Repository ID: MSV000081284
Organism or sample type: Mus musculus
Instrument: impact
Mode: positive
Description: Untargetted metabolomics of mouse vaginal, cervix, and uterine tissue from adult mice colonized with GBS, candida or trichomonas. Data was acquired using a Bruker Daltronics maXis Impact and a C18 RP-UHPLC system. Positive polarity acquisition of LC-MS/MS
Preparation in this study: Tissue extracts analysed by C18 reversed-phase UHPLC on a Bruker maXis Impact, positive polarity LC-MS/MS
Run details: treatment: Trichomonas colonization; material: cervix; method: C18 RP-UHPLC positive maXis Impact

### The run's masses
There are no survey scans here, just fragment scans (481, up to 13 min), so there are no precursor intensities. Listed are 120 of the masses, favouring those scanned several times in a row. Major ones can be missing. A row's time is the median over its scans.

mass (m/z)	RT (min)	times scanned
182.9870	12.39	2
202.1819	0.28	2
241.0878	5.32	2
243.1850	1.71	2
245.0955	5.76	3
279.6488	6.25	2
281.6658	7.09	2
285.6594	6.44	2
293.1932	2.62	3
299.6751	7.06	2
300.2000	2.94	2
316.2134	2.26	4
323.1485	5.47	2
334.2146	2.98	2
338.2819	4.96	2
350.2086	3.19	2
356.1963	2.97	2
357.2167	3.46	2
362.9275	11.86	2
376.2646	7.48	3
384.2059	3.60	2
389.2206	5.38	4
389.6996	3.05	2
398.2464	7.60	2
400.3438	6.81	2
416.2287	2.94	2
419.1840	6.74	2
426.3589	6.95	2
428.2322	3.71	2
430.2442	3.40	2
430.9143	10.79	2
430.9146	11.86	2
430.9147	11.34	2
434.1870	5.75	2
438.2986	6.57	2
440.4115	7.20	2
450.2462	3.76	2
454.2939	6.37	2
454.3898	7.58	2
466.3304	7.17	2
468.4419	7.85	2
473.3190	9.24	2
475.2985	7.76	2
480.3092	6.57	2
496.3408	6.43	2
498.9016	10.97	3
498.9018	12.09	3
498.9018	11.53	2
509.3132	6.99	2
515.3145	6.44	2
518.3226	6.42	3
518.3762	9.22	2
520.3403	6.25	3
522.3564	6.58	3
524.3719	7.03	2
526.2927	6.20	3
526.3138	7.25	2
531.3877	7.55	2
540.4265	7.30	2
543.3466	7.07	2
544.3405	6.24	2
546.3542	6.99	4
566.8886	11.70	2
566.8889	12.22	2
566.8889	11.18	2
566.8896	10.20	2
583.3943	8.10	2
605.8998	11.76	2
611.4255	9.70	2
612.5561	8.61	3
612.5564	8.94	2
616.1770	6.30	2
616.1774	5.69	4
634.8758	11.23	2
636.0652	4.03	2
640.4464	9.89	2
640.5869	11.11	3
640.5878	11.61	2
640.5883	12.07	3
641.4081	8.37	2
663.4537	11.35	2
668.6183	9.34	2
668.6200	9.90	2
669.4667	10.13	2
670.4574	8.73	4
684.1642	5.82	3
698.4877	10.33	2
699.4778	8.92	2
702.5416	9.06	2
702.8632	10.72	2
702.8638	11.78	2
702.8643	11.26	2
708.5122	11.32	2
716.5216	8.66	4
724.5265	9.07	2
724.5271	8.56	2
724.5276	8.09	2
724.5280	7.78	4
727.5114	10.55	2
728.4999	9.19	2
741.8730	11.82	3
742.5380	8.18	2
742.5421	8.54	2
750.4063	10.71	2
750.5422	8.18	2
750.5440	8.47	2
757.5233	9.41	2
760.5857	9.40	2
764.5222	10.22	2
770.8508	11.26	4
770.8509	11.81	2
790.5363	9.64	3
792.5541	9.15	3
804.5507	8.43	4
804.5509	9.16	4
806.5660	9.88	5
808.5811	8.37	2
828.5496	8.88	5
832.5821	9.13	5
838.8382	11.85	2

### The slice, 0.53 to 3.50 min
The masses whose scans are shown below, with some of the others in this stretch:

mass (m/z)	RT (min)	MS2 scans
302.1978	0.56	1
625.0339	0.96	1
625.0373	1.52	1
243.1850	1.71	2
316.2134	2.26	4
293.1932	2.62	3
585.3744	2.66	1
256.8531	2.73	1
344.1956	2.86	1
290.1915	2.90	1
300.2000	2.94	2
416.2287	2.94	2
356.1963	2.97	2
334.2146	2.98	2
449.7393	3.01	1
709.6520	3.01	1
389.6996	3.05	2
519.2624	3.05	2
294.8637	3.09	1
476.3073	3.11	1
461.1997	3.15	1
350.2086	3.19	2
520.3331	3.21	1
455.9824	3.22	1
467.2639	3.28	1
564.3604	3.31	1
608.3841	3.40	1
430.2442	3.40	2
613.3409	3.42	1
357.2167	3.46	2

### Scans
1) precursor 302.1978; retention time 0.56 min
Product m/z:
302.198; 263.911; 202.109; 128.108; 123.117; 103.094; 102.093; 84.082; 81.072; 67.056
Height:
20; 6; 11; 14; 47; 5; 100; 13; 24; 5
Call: Tentatively CC1(C)CC(OC(=O)CCC(=O)O)CC(C)(C)N1CCO (C15H27NO5, [M+H]+).
Structure candidates for C15H27NO5 [M+H]+, most likely first:
- CC1(C)CC(OC(=O)CCC(=O)O)CC(C)(C)N1CCO 0.64
- CC1(C)CC(O)CC(C)(C)N1CCOC(=O)CCC(=O)O 0.05
- CCON1C(C)(C)CC(OC(=O)CCC(=O)O)CC1(C)C 0.04
- CC(O)N1C(C)(C)CC(OC(=O)CCC(=O)O)CC1(C)C 0.03
- not listed 0.24

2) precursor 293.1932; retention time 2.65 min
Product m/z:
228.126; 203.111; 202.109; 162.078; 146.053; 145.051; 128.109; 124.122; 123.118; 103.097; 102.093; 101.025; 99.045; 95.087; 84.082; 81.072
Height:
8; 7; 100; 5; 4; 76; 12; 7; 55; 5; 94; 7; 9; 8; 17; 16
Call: Fragments with one fitting formula: 128.109 C7H14NO+, 123.118 C9H15+, 95.087 C7H11+, 84.082 C5H10N+. Possible markers: 84.082 (lysine or pipecolate immonium). Formula: undetermined. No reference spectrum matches.

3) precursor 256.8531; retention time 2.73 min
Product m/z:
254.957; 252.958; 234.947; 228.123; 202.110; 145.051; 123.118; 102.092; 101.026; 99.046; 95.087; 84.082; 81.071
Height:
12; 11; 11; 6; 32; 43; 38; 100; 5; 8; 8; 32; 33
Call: Formula: undetermined. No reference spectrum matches.

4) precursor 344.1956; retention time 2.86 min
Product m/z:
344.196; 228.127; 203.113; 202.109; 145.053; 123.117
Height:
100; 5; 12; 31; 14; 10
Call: Ion formula probably C17H27N3NaO3+. Another ion of the same compound would help confirm this.

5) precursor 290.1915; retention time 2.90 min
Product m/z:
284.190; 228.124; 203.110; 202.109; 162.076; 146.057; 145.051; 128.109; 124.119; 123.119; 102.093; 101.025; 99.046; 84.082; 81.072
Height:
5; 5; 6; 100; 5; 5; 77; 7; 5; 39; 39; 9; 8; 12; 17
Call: Fragments with one fitting formula: 123.119 C9H15+, 84.082 C5H10N+, 81.072 C6H9+. Formula: undetermined. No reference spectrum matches.

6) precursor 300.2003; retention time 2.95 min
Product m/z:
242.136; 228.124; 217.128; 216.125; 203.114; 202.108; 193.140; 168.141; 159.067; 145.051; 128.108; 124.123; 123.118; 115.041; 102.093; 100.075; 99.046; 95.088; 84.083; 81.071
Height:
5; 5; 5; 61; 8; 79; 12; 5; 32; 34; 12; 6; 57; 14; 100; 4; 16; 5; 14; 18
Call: Probably not a sample metabolite as such: magnesium adduct ion, MgC12H31NO4Na+.

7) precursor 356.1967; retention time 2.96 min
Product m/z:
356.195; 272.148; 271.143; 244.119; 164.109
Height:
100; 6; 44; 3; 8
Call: C18H27N3NaO3+; most likely C18H27N3O3 as [M+Na]+. No structure assigned. Another ion of the same compound would help confirm this.

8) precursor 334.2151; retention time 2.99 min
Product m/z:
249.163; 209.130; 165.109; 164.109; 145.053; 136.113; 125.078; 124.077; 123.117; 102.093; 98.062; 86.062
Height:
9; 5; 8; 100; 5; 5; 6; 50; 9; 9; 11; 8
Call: Appears at about the same time as scan 7, and the two masses fit one molecule, C18H27N3O3, as [M+Na]+ there and [M+H]+ here. That would make the ion C18H28N3O3+.
Structure candidates for C18H27N3O3 [M+H]+, most likely first:
- O=C1CCCN1C=CCC(CCN1CCCC1=O)N1CCCC1=O (in silico) 0.07
- O=C1CCCN1C1CC(N2CCCC2=O)CC(N2CCCC2=O)C1 (in silico) 0.03
- not listed 0.90

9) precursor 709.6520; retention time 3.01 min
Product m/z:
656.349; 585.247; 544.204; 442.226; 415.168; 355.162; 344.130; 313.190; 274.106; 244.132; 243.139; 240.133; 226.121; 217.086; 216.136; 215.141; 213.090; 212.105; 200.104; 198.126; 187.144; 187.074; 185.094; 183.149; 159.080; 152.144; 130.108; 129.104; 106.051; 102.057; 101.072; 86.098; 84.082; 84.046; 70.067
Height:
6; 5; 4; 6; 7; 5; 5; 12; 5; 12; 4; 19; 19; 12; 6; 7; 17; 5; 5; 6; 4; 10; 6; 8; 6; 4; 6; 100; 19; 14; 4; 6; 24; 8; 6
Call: Fragments with one fitting formula: 129.104 C6H13N2O+, 106.051 C3H8NO3+, 102.057 C4H8NO2+, 84.082 C5H10N+, 84.046 C4H6NO+. Possible markers: 84.082 (lysine or pipecolate immonium). Formula: undetermined. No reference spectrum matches.

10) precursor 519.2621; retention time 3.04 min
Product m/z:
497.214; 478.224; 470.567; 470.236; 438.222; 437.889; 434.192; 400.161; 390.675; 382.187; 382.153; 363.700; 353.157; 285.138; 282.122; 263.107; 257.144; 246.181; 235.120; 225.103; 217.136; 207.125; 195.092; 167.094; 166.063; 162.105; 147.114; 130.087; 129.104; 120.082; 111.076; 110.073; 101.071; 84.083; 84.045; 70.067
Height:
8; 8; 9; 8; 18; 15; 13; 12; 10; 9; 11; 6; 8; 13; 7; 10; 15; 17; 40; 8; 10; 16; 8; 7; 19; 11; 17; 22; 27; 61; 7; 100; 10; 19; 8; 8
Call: Fragments with one fitting formula: 120.082 C8H10N+, 101.071 C4H9N2O+, 84.083 C5H10N+, 84.045 C4H6NO+, 70.067 C4H8N+. Possible markers: 120.082 (phenylalanine immonium), 84.083 (lysine or pipecolate immonium). Formula: undetermined. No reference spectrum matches.

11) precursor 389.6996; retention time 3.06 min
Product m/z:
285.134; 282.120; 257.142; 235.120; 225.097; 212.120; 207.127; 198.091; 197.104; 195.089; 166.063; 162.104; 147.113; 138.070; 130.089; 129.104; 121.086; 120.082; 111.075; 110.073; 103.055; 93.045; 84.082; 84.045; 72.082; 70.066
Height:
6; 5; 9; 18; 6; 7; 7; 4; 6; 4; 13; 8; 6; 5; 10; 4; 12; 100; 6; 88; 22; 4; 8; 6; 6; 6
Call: Fragments with one fitting formula: 120.082 C8H10N+, 103.055 C8H7+, 84.082 C5H10N+, 84.045 C4H6NO+, 70.066 C4H8N+. Possible markers: 120.082 (phenylalanine immonium). Formula: undetermined. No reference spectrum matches.

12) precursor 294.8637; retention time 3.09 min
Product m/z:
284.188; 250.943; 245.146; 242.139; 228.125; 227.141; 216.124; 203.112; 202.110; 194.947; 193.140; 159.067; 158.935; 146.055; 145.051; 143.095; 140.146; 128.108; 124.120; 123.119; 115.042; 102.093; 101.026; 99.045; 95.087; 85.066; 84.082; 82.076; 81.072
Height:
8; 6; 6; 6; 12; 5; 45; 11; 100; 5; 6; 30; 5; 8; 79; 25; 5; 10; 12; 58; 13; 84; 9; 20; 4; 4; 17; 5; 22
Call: Fragments with one fitting formula: 84.082 C5H10N+, 81.072 C6H9+. Possible markers: 84.082 (lysine or pipecolate immonium). Formula: undetermined. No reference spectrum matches.

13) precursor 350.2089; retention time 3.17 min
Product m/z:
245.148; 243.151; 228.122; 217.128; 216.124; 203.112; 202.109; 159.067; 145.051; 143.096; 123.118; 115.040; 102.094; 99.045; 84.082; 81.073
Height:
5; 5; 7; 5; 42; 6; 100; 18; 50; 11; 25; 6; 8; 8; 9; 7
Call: C18H28N3O4+; most likely C18H27N3O4 as [M+H]+. No structure assigned. A better scan would help confirm this.
Structure candidates for C18H27N3O4 [M+H]+, most likely first:
- Leu-Ala-Phe, CC(C)CC(N)C(=O)NC(C)C(=O)NC(Cc1ccccc1)C(=O)O 0.06
- Phe-Ala-Ile, CCC(C)C(NC(=O)C(C)NC(=O)C(N)Cc1ccccc1)C(=O)O 0.06
- Phe-Ile-Ala, CCC(C)C(NC(=O)C(N)Cc1ccccc1)C(=O)NC(C)C(=O)O 0.04
- Ala-Phe-Leu, CC(C)CC(NC(=O)C(Cc1ccccc1)NC(=O)C(C)N)C(=O)O 0.04
- Phe-Leu-Ala, CC(C)CC(NC(=O)C(N)Cc1ccccc1)C(=O)NC(C)C(=O)O 0.04
- not listed 0.76

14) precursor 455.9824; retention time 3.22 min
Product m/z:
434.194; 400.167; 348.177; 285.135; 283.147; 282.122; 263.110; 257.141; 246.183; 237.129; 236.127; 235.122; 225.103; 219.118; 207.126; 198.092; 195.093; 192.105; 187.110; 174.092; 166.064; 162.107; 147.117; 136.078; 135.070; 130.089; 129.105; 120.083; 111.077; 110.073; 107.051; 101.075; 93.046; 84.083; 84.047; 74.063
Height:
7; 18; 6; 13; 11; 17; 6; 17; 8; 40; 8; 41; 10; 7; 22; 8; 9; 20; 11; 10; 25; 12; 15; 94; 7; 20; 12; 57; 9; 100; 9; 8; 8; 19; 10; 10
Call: Fragments with one fitting formula: 136.078 C8H10NO+, 120.083 C8H10N+, 107.051 C7H7O+. Possible markers: 136.078 (tyrosine immonium), 120.083 (phenylalanine immonium). Formula: undetermined. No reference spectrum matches.

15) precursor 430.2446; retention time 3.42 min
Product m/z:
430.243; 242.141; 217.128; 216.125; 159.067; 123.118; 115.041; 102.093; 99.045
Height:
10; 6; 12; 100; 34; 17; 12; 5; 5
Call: Assigned product ions: 216.125 C10H18NO4+, 159.067 C7H11O4+, 123.118 C9H15+. [M+H]+ of C21H35NO8, probably COC(=O)CCC(=O)OCCN1C(C)(C)CC(OC(=O)CCC(=O)OC)CC1(C)C. Likely class: Carboxylic acids and derivatives.
Structure candidates for C21H35NO8 [M+H]+, most likely first:
- COC(=O)CCC(=O)OCCN1C(C)(C)CC(OC(=O)CCC(=O)OC)CC1(C)C 0.78
- not listed 0.22

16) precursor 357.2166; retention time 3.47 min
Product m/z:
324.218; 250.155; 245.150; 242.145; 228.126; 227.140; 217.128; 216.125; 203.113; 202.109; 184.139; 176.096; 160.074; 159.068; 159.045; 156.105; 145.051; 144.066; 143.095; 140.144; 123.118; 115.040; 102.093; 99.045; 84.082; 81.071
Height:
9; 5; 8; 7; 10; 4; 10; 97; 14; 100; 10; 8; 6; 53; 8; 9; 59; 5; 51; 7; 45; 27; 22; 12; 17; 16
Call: Probably not a sample metabolite as such: magnesium adduct ion, MgC17H34N2O2Cl+.

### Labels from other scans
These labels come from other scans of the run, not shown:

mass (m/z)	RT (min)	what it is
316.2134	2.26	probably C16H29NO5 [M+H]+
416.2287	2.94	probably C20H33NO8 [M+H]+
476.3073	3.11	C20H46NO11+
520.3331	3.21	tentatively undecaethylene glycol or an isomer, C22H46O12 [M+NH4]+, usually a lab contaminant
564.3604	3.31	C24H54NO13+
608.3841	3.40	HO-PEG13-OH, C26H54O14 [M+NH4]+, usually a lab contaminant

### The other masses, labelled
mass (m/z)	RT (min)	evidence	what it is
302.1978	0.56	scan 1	tentatively CC1(C)CC(OC(=O)CCC(=O)O)CC(C)(C)N1CCO, C15H27NO5 [M+H]+, usually a lab contaminant
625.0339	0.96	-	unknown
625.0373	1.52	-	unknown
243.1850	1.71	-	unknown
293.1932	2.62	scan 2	unknown
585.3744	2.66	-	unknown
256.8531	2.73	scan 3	unknown
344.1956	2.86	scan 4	tentatively C17H27N3NaO3+
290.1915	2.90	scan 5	unknown
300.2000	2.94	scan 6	probably a magnesium adduct ion
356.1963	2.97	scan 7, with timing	probably [M+Na]+ of the molecule that gives 334.2146 (C18H27N3O3)
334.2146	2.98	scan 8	probably C18H27N3O3 [M+H]+
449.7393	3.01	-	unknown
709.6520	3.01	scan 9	unknown
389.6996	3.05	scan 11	unknown
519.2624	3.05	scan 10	unknown
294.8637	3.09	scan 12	unknown
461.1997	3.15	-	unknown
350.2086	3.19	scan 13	probably C18H27N3O4 [M+H]+
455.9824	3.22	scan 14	unknown
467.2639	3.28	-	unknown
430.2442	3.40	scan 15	likely COC(=O)CCC(=O)OCCN1C(C)(C)CC(OC(=O)CCC(=O)OC)CC1(C)C, C21H35NO8 [M+H]+, usually a lab contaminant
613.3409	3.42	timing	probably [M+Na]+ of the molecule that gives 608.3841 (HO-PEG13-OH), usually a lab contaminant
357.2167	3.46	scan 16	probably a magnesium adduct ion

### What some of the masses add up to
- At 2.98 min, 2 masses probably come from one molecule, C18H27N3O3: 334.2146 [M+H]+ and 356.1963 [M+Na]+.
- At 3.40 min, 2 masses probably come from one molecule, HO-PEG13-OH (C26H54O14), usually a lab contaminant: 608.3841 [M+NH4]+ and 613.3409 [M+Na]+.